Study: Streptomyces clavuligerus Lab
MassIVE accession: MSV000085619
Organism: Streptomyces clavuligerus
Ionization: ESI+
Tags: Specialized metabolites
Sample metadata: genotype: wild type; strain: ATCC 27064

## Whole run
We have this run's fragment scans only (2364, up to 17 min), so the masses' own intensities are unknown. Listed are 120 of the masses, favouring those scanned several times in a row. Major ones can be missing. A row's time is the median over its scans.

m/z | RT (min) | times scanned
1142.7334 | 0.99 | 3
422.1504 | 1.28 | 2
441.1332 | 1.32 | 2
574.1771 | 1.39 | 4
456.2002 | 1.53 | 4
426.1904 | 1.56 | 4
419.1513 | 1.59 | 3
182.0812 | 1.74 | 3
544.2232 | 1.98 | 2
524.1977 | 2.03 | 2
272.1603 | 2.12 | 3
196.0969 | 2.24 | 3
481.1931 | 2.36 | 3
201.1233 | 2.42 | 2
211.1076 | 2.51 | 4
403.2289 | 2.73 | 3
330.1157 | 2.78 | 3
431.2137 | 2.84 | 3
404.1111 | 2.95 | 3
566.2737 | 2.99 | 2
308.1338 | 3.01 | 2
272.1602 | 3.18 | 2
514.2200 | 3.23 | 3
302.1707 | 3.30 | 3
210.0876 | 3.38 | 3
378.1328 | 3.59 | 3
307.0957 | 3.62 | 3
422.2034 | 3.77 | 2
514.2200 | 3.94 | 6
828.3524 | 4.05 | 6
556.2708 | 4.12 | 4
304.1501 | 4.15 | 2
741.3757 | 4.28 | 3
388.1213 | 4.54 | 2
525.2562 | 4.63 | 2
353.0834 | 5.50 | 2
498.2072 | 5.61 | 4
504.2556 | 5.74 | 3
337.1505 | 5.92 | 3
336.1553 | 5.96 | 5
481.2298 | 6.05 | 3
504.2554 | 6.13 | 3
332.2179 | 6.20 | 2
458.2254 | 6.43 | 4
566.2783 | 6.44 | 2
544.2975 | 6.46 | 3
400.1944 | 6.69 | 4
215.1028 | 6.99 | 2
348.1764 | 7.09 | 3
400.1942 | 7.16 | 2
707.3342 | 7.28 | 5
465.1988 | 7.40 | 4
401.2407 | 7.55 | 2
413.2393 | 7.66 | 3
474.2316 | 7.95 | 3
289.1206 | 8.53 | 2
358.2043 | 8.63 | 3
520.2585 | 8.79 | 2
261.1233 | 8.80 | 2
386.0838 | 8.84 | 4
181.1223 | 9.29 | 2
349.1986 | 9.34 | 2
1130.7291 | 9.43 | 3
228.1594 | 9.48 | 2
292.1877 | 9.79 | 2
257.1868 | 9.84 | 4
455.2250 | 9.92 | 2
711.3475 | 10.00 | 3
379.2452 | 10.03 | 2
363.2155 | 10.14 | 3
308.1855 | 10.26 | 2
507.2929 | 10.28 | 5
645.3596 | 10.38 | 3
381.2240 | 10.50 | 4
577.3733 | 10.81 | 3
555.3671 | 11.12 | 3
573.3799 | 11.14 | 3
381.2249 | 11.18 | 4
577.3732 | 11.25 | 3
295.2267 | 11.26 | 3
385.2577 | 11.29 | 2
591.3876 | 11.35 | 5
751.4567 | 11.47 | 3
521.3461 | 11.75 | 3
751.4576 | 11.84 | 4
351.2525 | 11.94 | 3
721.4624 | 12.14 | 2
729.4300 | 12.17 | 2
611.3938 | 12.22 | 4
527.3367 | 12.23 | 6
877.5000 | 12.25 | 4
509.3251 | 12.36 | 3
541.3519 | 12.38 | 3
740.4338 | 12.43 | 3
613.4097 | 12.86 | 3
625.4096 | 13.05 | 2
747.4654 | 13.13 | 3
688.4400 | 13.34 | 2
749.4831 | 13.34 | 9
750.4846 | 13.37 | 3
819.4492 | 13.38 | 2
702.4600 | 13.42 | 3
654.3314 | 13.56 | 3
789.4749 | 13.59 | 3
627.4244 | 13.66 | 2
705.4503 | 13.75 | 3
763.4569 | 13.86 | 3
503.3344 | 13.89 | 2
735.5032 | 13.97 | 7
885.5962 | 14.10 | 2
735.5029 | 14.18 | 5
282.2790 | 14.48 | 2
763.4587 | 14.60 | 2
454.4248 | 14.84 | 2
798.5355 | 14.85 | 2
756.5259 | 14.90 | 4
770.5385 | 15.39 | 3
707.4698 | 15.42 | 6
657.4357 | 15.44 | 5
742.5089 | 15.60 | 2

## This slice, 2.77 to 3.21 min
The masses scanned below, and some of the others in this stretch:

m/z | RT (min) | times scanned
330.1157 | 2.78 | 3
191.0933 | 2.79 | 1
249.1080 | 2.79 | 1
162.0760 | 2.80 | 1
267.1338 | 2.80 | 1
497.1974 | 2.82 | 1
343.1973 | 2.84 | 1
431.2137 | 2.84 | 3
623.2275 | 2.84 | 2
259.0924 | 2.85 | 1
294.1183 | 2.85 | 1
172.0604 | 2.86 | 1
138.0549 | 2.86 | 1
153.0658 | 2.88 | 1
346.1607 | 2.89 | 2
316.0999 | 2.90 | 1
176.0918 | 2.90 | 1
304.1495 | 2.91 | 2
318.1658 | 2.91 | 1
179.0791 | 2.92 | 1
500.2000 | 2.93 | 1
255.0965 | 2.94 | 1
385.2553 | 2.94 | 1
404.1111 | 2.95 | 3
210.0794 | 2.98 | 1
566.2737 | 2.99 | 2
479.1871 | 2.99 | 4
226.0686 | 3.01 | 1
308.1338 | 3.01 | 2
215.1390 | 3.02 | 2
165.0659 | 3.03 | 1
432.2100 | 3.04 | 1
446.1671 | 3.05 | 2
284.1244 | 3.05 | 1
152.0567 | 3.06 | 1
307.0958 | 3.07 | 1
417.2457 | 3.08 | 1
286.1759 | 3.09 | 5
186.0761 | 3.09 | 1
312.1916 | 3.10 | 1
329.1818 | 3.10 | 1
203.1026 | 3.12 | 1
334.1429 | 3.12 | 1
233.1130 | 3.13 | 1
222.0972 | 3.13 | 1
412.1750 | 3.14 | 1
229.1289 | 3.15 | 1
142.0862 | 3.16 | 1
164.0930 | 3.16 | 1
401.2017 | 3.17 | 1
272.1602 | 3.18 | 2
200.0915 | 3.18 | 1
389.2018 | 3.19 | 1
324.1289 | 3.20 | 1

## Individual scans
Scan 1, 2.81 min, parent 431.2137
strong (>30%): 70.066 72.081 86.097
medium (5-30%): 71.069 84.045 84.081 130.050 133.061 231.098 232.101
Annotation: Best ion formula, uncertain: C18H31N4O8+. The call may need more than this one scan.
Fragment ions: m/z 231.098 C9H15N2O5+; m/z 133.061 C4H9N2O3+; m/z 130.050 C5H8NO3+; m/z 86.097 C5H12N+; m/z 84.081 C5H10N+; m/z 84.045 C4H6NO+; m/z 72.081 C4H10N+; m/z 70.066 C4H8N+

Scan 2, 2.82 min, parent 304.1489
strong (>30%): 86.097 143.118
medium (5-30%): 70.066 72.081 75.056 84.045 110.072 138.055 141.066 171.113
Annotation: C12H22N3O6+; most likely C12H21N3O6 as [M+H]+. No structure assigned.
Structure candidates for C12H21N3O6 [M+H]+, most likely first: 0.09 Gly-Ile-Asp, CCC(C)C(NC(=O)CN)C(=O)NC(CC(=O)O)C(=O)O; 0.04 Gly-Leu-Asp, CC(C)CC(NC(=O)CN)C(=O)NC(CC(=O)O)C(=O)O; 0.87 none of these
Fragment ions: m/z 171.113 C8H15N2O2+; m/z 143.118 C7H15N2O+; m/z 141.066 C6H9N2O2+; m/z 138.055 C7H8NO2+; m/z 110.072 C5H8N3+; m/z 86.097 C5H12N+; m/z 84.045 C4H6NO+; m/z 75.056 C2H7N2O+; m/z 72.081 C4H10N+; m/z 70.066 C4H8N+

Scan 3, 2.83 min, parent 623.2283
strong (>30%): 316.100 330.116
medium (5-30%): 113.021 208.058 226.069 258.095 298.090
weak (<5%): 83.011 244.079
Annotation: Best ion formula, uncertain: C23H40N2NaO16+.
Fragment ions: m/z 330.116 C12H21NNaO8+; m/z 316.100 C11H19NNaO8+; m/z 298.090 C11H17NNaO7+; m/z 258.095 C9H17NNaO6+; m/z 244.079 C8H15NNaO6+; m/z 226.069 C8H13NNaO5+; m/z 208.058 C8H11NNaO4+; m/z 113.021 C3H6NaO3+; m/z 83.011 C2H4NaO2+

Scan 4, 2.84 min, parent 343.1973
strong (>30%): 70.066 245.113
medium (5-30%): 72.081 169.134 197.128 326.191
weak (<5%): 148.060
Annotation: C15H27N4O5+; most likely C15H26N4O5 as [M+H]+. No structure assigned.
Structure candidates for C15H26N4O5 [M+H]+, most likely first: 0.20 Gln-Pro-Val, CC(C)C(NC(=O)C1CCCN1C(=O)C(N)CCC(N)=O)C(=O)O; 0.80 none of these
Fragment ions: m/z 245.113 C10H17N2O5+ (loss of C5H10N2); m/z 197.128 C10H17N2O2+; m/z 169.134 C9H17N2O+; m/z 148.060 C5H10NO4+; m/z 72.081 C4H10N+; m/z 70.066 C4H8N+

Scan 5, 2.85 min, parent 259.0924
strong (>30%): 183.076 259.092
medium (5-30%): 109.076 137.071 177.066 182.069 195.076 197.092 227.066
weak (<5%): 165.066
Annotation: C10H15N2O6+; most likely C10H14N2O6 as [M+H]+. No structure assigned. Class: Carboxylic acids and derivatives.
Fragment ions: m/z 259.092 precursor; m/z 227.066 C9H11N2O5+ (loss of CH4O); m/z 197.092 C9H13N2O3+ (loss of CH2O3); m/z 195.076 C9H11N2O3+ (loss of CH2O2 + H2O); m/z 183.076 C8H11N2O3+ (loss of C2H4O3); m/z 177.066 C9H9N2O2+; m/z 165.066 C8H9N2O2+ (loss of C2H6O4); m/z 137.071 C7H9N2O+; m/z 109.076 C6H9N2+

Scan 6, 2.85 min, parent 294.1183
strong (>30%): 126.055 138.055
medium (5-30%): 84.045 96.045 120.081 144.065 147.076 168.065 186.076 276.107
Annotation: Putatively N-Acetylmuramic Acid (C11H19NO8, [M+H]+): CC(O)=NC1C(O)OC(CO)C(O)C1OC(C)C(=O)O. Class: Organic oxygen compounds > Organooxygen compounds.
Fragment ions: m/z 276.107 C11H18NO7+ (loss of H2O); m/z 186.076 C8H12NO4+; m/z 168.065 C8H10NO3+; m/z 144.065 C6H10NO3+; m/z 138.055 C7H8NO2+; m/z 126.055 C6H8NO2+; m/z 96.045 C5H6NO+; m/z 84.045 C4H6NO+

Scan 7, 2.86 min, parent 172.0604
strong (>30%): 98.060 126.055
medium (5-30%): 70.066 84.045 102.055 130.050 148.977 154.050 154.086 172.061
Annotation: The ion is C7H10NO4+.
Structure candidates, most likely first: 0.07 N-acetyl-dl-glutamic acid, CC(=O)NC(CCC(=O)O)C(=O)O as [M+H-H2O]+; 0.06 CC(=O)C(=O)NC(C(=O)O)C(C)O as [M+H-H2O]+ (in silico); 0.06 2-(ethynylamino)pentanedioic acid, C#CNC(CCC(=O)O)C(=O)O as [M+H]+; 0.04 1-oxaldehydoylpyrrolidine-2-carboxylic acid, O=CC(=O)N1CCCC1C(=O)O as [M+H]+; 0.77 none of these
Fragment ions: m/z 172.061 precursor; m/z 154.050 C7H8NO3+ (loss of H2O); m/z 130.050 C5H8NO3+ (loss of C2H2O); m/z 126.055 C6H8NO2+ (loss of CH2O2); m/z 102.055 C4H8NO2+ (loss of C3H2O2); m/z 98.060 C5H8NO+ (loss of C2H2O3); m/z 84.045 C4H6NO+ (loss of C3H4O3); m/z 70.066 C4H8N+

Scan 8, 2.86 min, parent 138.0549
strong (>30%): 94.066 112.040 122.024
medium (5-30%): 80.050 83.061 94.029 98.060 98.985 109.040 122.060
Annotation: The ion is C7H8NO2+.
Fragment ions: m/z 122.024 C6H4NO2+ (loss of CH4); m/z 112.040 C5H6NO2+ (loss of C2H2); m/z 94.066 C6H8N+ (loss of CO2); m/z 94.029 C5H4NO+ (loss of C2H4O); m/z 80.050 C5H6N+ (loss of C2H2O2)

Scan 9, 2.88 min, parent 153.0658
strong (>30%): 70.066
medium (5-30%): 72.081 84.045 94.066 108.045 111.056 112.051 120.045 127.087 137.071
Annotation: The ion is C7H9N2O2+.
Fragment ions: m/z 111.056 C5H7N2O+ (loss of C2H2O); m/z 108.045 C6H6NO+ (loss of CH3NO); m/z 94.066 C6H8N+ (loss of CHNO2); m/z 84.045 C4H6NO+ (loss of C3H3NO); m/z 70.066 C4H8N+ (loss of C3HNO2)

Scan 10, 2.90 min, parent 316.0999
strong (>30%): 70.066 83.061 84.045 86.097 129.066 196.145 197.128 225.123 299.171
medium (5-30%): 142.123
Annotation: Comes out with scan 6, and the two masses fit one molecule, C11H19NO8, as [M+H]+ there and [M+Na]+ here. So this ion is probably C11H19NNaO8+.

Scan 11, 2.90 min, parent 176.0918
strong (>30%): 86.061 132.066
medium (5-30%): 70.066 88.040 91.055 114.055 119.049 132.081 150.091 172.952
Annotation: C7H14NO4+; most likely C7H13NO4 as [M+H]+. No structure assigned.
Fragment ions: m/z 132.066 C5H10NO3+ (loss of C2H4O); m/z 114.055 C5H8NO2+ (loss of C2H6O2); m/z 88.040 C3H6NO2+ (loss of C4H8O2); m/z 86.061 C4H8NO+ (loss of C3H6O3); m/z 70.066 C4H8N+

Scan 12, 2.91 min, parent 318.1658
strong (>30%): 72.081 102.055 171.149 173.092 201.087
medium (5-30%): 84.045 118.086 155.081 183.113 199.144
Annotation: [M+H]+ of C13H23N3O6; a weak lead is Glu-Ala-Val, CC(NC(=O)C(N)CCC(=O)O)C(=O)NC(C(=O)O)C(C)C or something close to it.
Fragment ions: m/z 201.087 C8H13N2O4+; m/z 199.144 C10H19N2O2+; m/z 183.113 C9H15N2O2+; m/z 173.092 C7H13N2O3+; m/z 171.149 C9H19N2O+; m/z 155.081 C7H11N2O2+; m/z 118.086 C5H12NO2+; m/z 102.055 C4H8NO2+; m/z 84.045 C4H6NO+; m/z 72.081 C4H10N+

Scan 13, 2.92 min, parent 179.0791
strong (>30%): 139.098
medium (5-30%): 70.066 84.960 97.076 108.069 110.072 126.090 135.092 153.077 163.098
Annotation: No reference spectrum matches. No confident formula. Small ions: 110.072 C5H8N3+, 97.076 C5H9N2+.

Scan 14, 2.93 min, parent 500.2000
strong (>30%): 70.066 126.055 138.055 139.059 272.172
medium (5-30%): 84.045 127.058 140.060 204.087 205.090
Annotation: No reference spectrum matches. No confident formula. Small ions: 138.055 C7H8NO2+, 126.055 C6H8NO2+.

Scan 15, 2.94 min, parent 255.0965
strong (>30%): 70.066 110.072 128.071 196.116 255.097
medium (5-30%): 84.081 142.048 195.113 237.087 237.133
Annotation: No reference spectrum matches. No confident formula. Losses from the precursor: H2O to 237.087. Small ions: 128.071 C6H10NO2+, 110.072 C5H8N3+, 84.081 C5H10N+.

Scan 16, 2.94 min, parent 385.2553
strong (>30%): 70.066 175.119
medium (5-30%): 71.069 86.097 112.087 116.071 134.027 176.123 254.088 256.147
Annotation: [M+H]+ of C17H32N6O4; probably Ile-Pro-Arg, CCC(C)C(N)C(=O)N1CCCC1C(=O)NC(CCCN=C(N)N)C(=O)O or a near isomer. Class: Polypeptides.
Fragment ions: m/z 175.119 C6H15N4O2+; m/z 116.071 C5H10NO2+; m/z 112.087 C5H10N3+; m/z 86.097 C5H12N+; m/z 70.066 C4H8N+

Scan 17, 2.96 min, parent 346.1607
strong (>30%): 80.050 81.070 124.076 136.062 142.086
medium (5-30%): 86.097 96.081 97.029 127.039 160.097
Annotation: C14H24N3O7+; most likely C14H23N3O7 as [M+H]+. No structure assigned. Class: Carboxylic acids and derivatives. This scan alone may not settle the call.
Structure candidates for C14H23N3O7 [M+H]+, most likely first: 0.13 C=C(C)C(NC(=O)C(CO)NC(=O)CCCC(N)C(=O)O)C(=O)O; 0.87 none of these
Fragment ions: m/z 160.097 C7H14NO3+; m/z 142.086 C7H12NO2+; m/z 127.039 C6H7O3+; m/z 124.076 C7H10NO+; m/z 97.029 C5H5O2+; m/z 96.081 C6H10N+; m/z 86.097 C5H12N+; m/z 81.070 C6H9+; m/z 80.050 C5H6N+

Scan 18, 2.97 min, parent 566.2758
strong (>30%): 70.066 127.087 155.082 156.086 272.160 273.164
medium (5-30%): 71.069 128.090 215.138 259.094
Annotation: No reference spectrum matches. No confident formula. Small ions: 155.082 C7H11N2O2+, 127.087 C6H11N2O+.

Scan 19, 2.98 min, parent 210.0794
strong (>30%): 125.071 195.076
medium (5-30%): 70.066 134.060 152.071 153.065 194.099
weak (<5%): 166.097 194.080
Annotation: Best ion formula, uncertain: C7H16NO4S+. The call may need more than this one scan. Some main peaks are unassigned, so the spectrum may be mixed.

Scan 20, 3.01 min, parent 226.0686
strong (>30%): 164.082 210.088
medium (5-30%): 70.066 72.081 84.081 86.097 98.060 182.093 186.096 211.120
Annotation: The ion is C8H13NNaO5+. Another ion of the same compound would help confirm this. Some main peaks are unassigned, so the spectrum may be mixed.

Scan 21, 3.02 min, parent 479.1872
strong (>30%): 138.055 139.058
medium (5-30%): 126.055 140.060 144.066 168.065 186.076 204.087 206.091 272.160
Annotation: [M+H-H2O]+ of C19H32N2O13; probably (NAG)(NAM)-None, CC(=O)NC1C(OC2C(CO)OC(O)C(NC(C)=O)C2OC(C)C(=O)O)OC(CO)C(O)C1O or a near isomer. Class: Organooxygen compounds.
Structure candidates, most likely first: 0.14 (NAG)(NAM)-None, CC(=O)NC1C(OC2C(CO)OC(O)C(NC(C)=O)C2OC(C)C(=O)O)OC(CO)C(O)C1O as [M+H-H2O]+; 0.04 (NAG)(anNAM)-None, CC(=O)NC1C(OC2C3COC(O3)C(NC(C)=O)C2OC(C)C(=O)O)OC(CO)C(O)C1O as [M+H]+; 0.82 none of these
Fragment ions: m/z 204.087 C8H14NO5+; m/z 186.076 C8H12NO4+; m/z 168.065 C8H10NO3+; m/z 144.066 C6H10NO3+; m/z 138.055 C7H8NO2+; m/z 126.055 C6H8NO2+

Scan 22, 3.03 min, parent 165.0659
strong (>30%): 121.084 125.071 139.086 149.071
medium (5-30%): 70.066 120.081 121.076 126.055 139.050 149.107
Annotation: Best ion formula, uncertain: C8H9N2O2+.

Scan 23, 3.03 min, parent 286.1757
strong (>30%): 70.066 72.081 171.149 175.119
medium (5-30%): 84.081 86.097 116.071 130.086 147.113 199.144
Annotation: C13H24N3O4+; most likely C13H23N3O4 as [M+H]+. No structure assigned.
Fragment ions: m/z 199.144 C10H19N2O2+ (loss of C3H5NO2); m/z 171.149 C9H19N2O+; m/z 147.113 C6H15N2O2+; m/z 130.086 C6H12NO2+; m/z 116.071 C5H10NO2+; m/z 86.097 C5H12N+; m/z 84.081 C5H10N+; m/z 72.081 C4H10N+; m/z 70.066 C4H8N+

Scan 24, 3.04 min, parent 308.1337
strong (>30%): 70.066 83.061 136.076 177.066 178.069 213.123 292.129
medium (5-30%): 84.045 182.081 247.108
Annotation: The ion is C12H22NO8+. This scan alone may not settle the call.

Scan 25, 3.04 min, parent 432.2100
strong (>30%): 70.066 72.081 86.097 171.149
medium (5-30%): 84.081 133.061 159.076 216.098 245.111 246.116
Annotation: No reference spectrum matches. No confident formula. Small ions: 171.149 C9H19N2O+, 159.076 C6H11N2O3+, 86.097 C5H12N+, 84.081 C5H10N+.

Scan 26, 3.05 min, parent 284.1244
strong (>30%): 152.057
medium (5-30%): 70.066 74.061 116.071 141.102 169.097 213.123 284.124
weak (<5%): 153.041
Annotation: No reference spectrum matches. No confident formula. Small ions: 169.097 C8H13N2O2+, 141.102 C7H13N2O+, 116.071 C5H10NO2+.

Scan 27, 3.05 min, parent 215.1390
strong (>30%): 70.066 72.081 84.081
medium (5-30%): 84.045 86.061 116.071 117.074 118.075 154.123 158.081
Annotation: C10H19N2O3+; most likely C10H18N2O3 as [M+H]+. No structure assigned. Class: Carboxylic acids and derivatives.
Fragment ions: m/z 158.081 C7H12NO3+ (loss of C3H7N); m/z 154.123 C9H16NO+ (loss of CH3NO2); m/z 116.071 C5H10NO2+ (loss of C5H9NO); m/z 86.061 C4H8NO+; m/z 84.081 C5H10N+; m/z 84.045 C4H6NO+; m/z 72.081 C4H10N+; m/z 70.066 C4H8N+

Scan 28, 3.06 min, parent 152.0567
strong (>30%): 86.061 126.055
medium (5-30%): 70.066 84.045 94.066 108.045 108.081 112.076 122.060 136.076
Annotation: Best ion formula, uncertain: C5H6N5O+. This scan alone may not settle the call. Some main peaks are unassigned, so the spectrum may be mixed.

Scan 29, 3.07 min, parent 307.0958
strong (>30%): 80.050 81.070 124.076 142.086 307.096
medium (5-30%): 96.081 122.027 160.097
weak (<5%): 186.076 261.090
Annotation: C11H19N2O6S+; most likely C11H18N2O6S as [M+H]+. No structure assigned. Class: Carboxylic acids and derivatives.
Fragment ions: m/z 307.096 precursor; m/z 261.090 C10H17N2O4S+ (loss of CH2O2); m/z 186.076 C8H12NO4+; m/z 160.097 C7H14NO3+; m/z 142.086 C7H12NO2+; m/z 124.076 C7H10NO+; m/z 122.027 C3H8NO2S+; m/z 96.081 C6H10N+; m/z 81.070 C6H9+; m/z 80.050 C5H6N+

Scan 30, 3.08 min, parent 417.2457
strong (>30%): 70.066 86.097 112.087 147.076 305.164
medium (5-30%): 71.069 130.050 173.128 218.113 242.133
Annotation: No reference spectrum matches. No confident formula. Small ions: 173.128 C8H17N2O2+, 147.076 C5H11N2O3+, 130.050 C5H8NO3+, 112.087 C5H10N3+, 86.097 C5H12N+.

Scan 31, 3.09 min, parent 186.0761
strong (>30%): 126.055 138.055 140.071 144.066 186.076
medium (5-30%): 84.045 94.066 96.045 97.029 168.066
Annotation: The ion is C8H12NO4+. Class: Organooxygen compounds.
Fragment ions: m/z 186.076 precursor; m/z 168.066 C8H10NO3+ (loss of H2O); m/z 144.066 C6H10NO3+ (loss of C2H2O); m/z 140.071 C7H10NO2+ (loss of CH2O2); m/z 138.055 C7H8NO2+ (loss of CH4O2); m/z 126.055 C6H8NO2+ (loss of C2H4O2); m/z 97.029 C5H5O2+ (loss of C3H7NO2); m/z 96.045 C5H6NO+ (loss of C3H6O3); m/z 94.066 C6H8N+ (loss of C2H4O4); m/z 84.045 C4H6NO+

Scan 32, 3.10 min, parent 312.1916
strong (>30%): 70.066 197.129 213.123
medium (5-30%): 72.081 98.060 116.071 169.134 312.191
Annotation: C15H25N3O4, seen as [M+H]+. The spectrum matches Val-pro-pro, CC(C)C(N)C(=O)N1CCCC1C(=O)N1CCCC1C(=O)O (MSI level 2). Class: Polypeptides.
Fragment ions: m/z 312.191 precursor; m/z 213.123 C10H17N2O3+ (piece *N1CCCC1C(=O)N1CCCC1C(=O)O); m/z 197.129 C10H17N2O2+ (piece *C(=O)C1CCCN1C(=O)C(N)C(C)C); m/z 169.134 C9H17N2O+ (piece *C1CCCN1C(=O)C(N)C(C)C); m/z 116.071 C5H10NO2+ (piece *N1CCCC1C(=O)O); m/z 72.081 C4H10N+ valine immonium; m/z 70.066 C4H8N+ pyrrolinium (proline/pyrrolidine immonium)

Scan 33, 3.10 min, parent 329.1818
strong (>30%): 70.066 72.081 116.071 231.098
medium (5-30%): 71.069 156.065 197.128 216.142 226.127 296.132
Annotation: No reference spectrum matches. No confident formula. Small ions: 156.065 C7H10NO3+, 116.071 C5H10NO2+.

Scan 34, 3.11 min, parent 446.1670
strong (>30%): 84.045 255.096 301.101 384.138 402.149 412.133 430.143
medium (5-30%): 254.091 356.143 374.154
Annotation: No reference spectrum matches. No confident formula.

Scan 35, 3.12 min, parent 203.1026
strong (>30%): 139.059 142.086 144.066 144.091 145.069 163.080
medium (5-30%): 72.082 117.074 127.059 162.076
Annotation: Best ion formula, uncertain: C8H15N2O4+. Another ion of the same compound would help confirm this. Some main peaks are unassigned, so the spectrum may be mixed.

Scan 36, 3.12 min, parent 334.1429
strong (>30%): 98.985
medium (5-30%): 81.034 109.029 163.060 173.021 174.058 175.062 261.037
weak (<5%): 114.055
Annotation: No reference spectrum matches. No confident formula. Small ions: 163.060 C6H11O5+, 109.029 C6H5O2+.

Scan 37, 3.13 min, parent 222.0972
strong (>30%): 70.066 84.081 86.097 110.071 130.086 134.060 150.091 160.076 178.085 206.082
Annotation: C8H16NO6+; most likely C8H15NO6 as [M+H]+. No structure assigned.

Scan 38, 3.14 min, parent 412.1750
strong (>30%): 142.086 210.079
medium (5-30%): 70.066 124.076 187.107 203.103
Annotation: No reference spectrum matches. No confident formula. Small ions: 142.086 C7H12NO2+, 124.076 C7H10NO+.

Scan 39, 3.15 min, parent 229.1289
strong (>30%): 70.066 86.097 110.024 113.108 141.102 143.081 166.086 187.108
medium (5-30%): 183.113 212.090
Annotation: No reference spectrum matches. Ranked ion formulas (unconfirmed): C9H17N4O3+, score 0.09. Small ions: 143.081 C6H11N2O2+, 141.102 C7H13N2O+, 113.108 C6H13N2+, 110.024 C5H4NO2+, 86.097 C5H12N+.

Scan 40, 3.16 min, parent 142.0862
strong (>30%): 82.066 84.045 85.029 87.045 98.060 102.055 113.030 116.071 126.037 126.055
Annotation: The ion is C7H12NO2+.
Fragment ions: m/z 126.055 C6H8NO2+ (loss of CH4); m/z 116.071 C5H10NO2+ (loss of C2H2); m/z 102.055 C4H8NO2+ (loss of C3H4); m/z 98.060 C5H8NO+ (loss of C2H4O); m/z 87.045 C4H7O2+ (loss of C3H5N); m/z 85.029 C4H5O2+ (loss of C3H7N); m/z 84.045 C4H6NO+ (loss of C3H6O); m/z 82.066 C5H8N+ (loss of C2H4O2)

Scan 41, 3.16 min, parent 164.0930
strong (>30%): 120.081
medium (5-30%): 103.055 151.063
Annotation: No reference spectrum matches. No confident formula. Small ions: 120.081 C8H10N+, 103.055 C8H7+.

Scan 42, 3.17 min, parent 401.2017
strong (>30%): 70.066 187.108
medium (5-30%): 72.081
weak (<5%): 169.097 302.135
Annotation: C17H29N4O7+; most likely C17H28N4O7 as [M+H]+. No structure assigned. Class: Polypeptides.
Structure candidates for C17H28N4O7 [M+H]+, most likely first: 0.16 CC(NC(=O)C1CCCN1C(=O)C(CC(=O)O)NC(=O)C(N)C(C)C)C(=O)O (in silico); 0.84 none of these
Fragment ions: m/z 302.135 C12H20N3O6+ (loss of C5H9NO); m/z 187.108 C8H15N2O3+; m/z 169.097 C8H13N2O2+; m/z 72.081 C4H10N+; m/z 70.066 C4H8N+

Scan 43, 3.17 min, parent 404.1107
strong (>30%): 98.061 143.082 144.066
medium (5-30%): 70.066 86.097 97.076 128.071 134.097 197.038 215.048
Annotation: [M+H]+ of C15H21N3O8S; a weak lead is COC1(NC(=O)CCCC(N)C(=O)O)C(=O)N2C(C(=O)O)=C(CO)CSC21 or something close to it.
Structure candidates for C15H21N3O8S [M+H]+, most likely first: 0.32 COC1(NC(=O)CCCC(N)C(=O)O)C(=O)N2C(C(=O)O)=C(CO)CSC21; 0.68 none of these
Fragment ions: m/z 215.048 C8H11N2O3S+; m/z 197.038 C8H9N2O2S+; m/z 144.066 C6H10NO3+; m/z 143.082 C6H11N2O2+; m/z 134.097 C9H12N+; m/z 128.071 C6H10NO2+; m/z 98.061 C5H8NO+; m/z 97.076 C5H9N2+; m/z 86.097 C5H12N+; m/z 70.066 C4H8N+

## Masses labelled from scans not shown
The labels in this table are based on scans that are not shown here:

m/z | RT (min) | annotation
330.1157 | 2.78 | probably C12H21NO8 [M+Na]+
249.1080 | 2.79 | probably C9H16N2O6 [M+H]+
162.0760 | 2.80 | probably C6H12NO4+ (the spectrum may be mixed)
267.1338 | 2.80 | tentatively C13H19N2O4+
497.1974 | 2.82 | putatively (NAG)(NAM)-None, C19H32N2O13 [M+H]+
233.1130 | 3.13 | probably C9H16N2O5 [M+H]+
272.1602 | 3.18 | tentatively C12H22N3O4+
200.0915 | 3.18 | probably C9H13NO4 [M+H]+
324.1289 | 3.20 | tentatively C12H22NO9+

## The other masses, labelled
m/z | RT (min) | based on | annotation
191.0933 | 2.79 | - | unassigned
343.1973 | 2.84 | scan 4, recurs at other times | probably C15H26N4O5 [M+H]+ (perhaps background, or a peak's tail)
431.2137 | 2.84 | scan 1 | tentatively C18H31N4O8+
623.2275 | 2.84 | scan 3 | tentatively C23H40N2NaO16+
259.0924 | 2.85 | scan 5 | probably C10H14N2O6 [M+H]+
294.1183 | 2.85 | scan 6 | putatively N-Acetylmuramic Acid, C11H19NO8 [M+H]+
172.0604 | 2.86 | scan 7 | C7H10NO4+
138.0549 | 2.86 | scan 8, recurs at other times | C7H8NO2+ (perhaps background, or a peak's tail)
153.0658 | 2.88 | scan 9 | C7H9N2O2+
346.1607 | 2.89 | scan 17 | probably C14H23N3O7 [M+H]+
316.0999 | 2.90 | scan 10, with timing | probably [M+Na]+ of the molecule that gives 294.1183 (putatively N-Acetylmuramic Acid)
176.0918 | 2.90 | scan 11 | probably C7H13NO4 [M+H]+
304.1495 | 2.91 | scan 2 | probably C12H21N3O6 [M+H]+
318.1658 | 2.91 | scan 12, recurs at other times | tentatively Glu-Ala-Val or an isomer, C13H23N3O6 [M+H]+ (perhaps background, or a peak's tail)
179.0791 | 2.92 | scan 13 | unassigned
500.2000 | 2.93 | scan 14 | unassigned
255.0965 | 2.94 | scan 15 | unassigned
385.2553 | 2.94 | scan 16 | likely Ile-Pro-Arg or an isomer, C17H32N6O4 [M+H]+
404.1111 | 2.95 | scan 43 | tentatively COC1(NC(=O)CCCC(N)C(=O)O)C(=O)N2C(C(=O)O)=C(CO)CSC21 or an isomer, C15H21N3O8S [M+H]+
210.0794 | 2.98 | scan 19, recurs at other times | tentatively C7H16NO4S+ (the spectrum may be mixed) (perhaps background, or a peak's tail)
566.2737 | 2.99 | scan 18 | unassigned
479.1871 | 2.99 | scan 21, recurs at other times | likely (NAG)(NAM)-None or an isomer, C19H32N2O13 [M+H-H2O]+ (perhaps background, or a peak's tail)
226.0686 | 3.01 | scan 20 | probably C8H13NNaO5+ (the spectrum may be mixed)
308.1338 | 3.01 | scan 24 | probably C12H22NO8+
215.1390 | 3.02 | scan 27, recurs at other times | probably C10H18N2O3 [M+H]+ (perhaps background, or a peak's tail)
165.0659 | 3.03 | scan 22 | tentatively C8H9N2O2+
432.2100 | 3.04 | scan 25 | unassigned
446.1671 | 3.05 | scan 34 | unassigned
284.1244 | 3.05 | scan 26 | unassigned
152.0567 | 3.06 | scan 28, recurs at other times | tentatively C5H6N5O+ (the spectrum may be mixed) (perhaps background, or a peak's tail)
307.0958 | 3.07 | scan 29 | probably C11H18N2O6S [M+H]+
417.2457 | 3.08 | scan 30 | unassigned
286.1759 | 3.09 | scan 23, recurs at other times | probably C13H23N3O4 [M+H]+ (perhaps background, or a peak's tail)
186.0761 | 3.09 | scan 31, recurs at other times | C8H12NO4+ (perhaps background, or a peak's tail)
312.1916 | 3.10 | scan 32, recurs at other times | putatively Val-pro-pro, C15H25N3O4 [M+H]+ (perhaps background, or a peak's tail)
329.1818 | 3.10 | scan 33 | unassigned
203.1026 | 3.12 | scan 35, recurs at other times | tentatively C8H15N2O4+ (the spectrum may be mixed) (perhaps background, or a peak's tail)
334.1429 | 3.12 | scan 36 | unassigned
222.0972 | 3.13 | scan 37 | probably C8H15NO6 [M+H]+
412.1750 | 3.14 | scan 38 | unassigned
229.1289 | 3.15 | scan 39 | unassigned
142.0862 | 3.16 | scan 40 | C7H12NO2+
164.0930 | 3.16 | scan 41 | unassigned
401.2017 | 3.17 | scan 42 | probably C17H28N4O7 [M+H]+
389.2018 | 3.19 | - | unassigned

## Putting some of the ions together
- At 2.85 min, 2 masses probably come from one molecule, putatively N-Acetylmuramic Acid (C11H19NO8): 294.1183 [M+H]+ and 316.0999 [M+Na]+.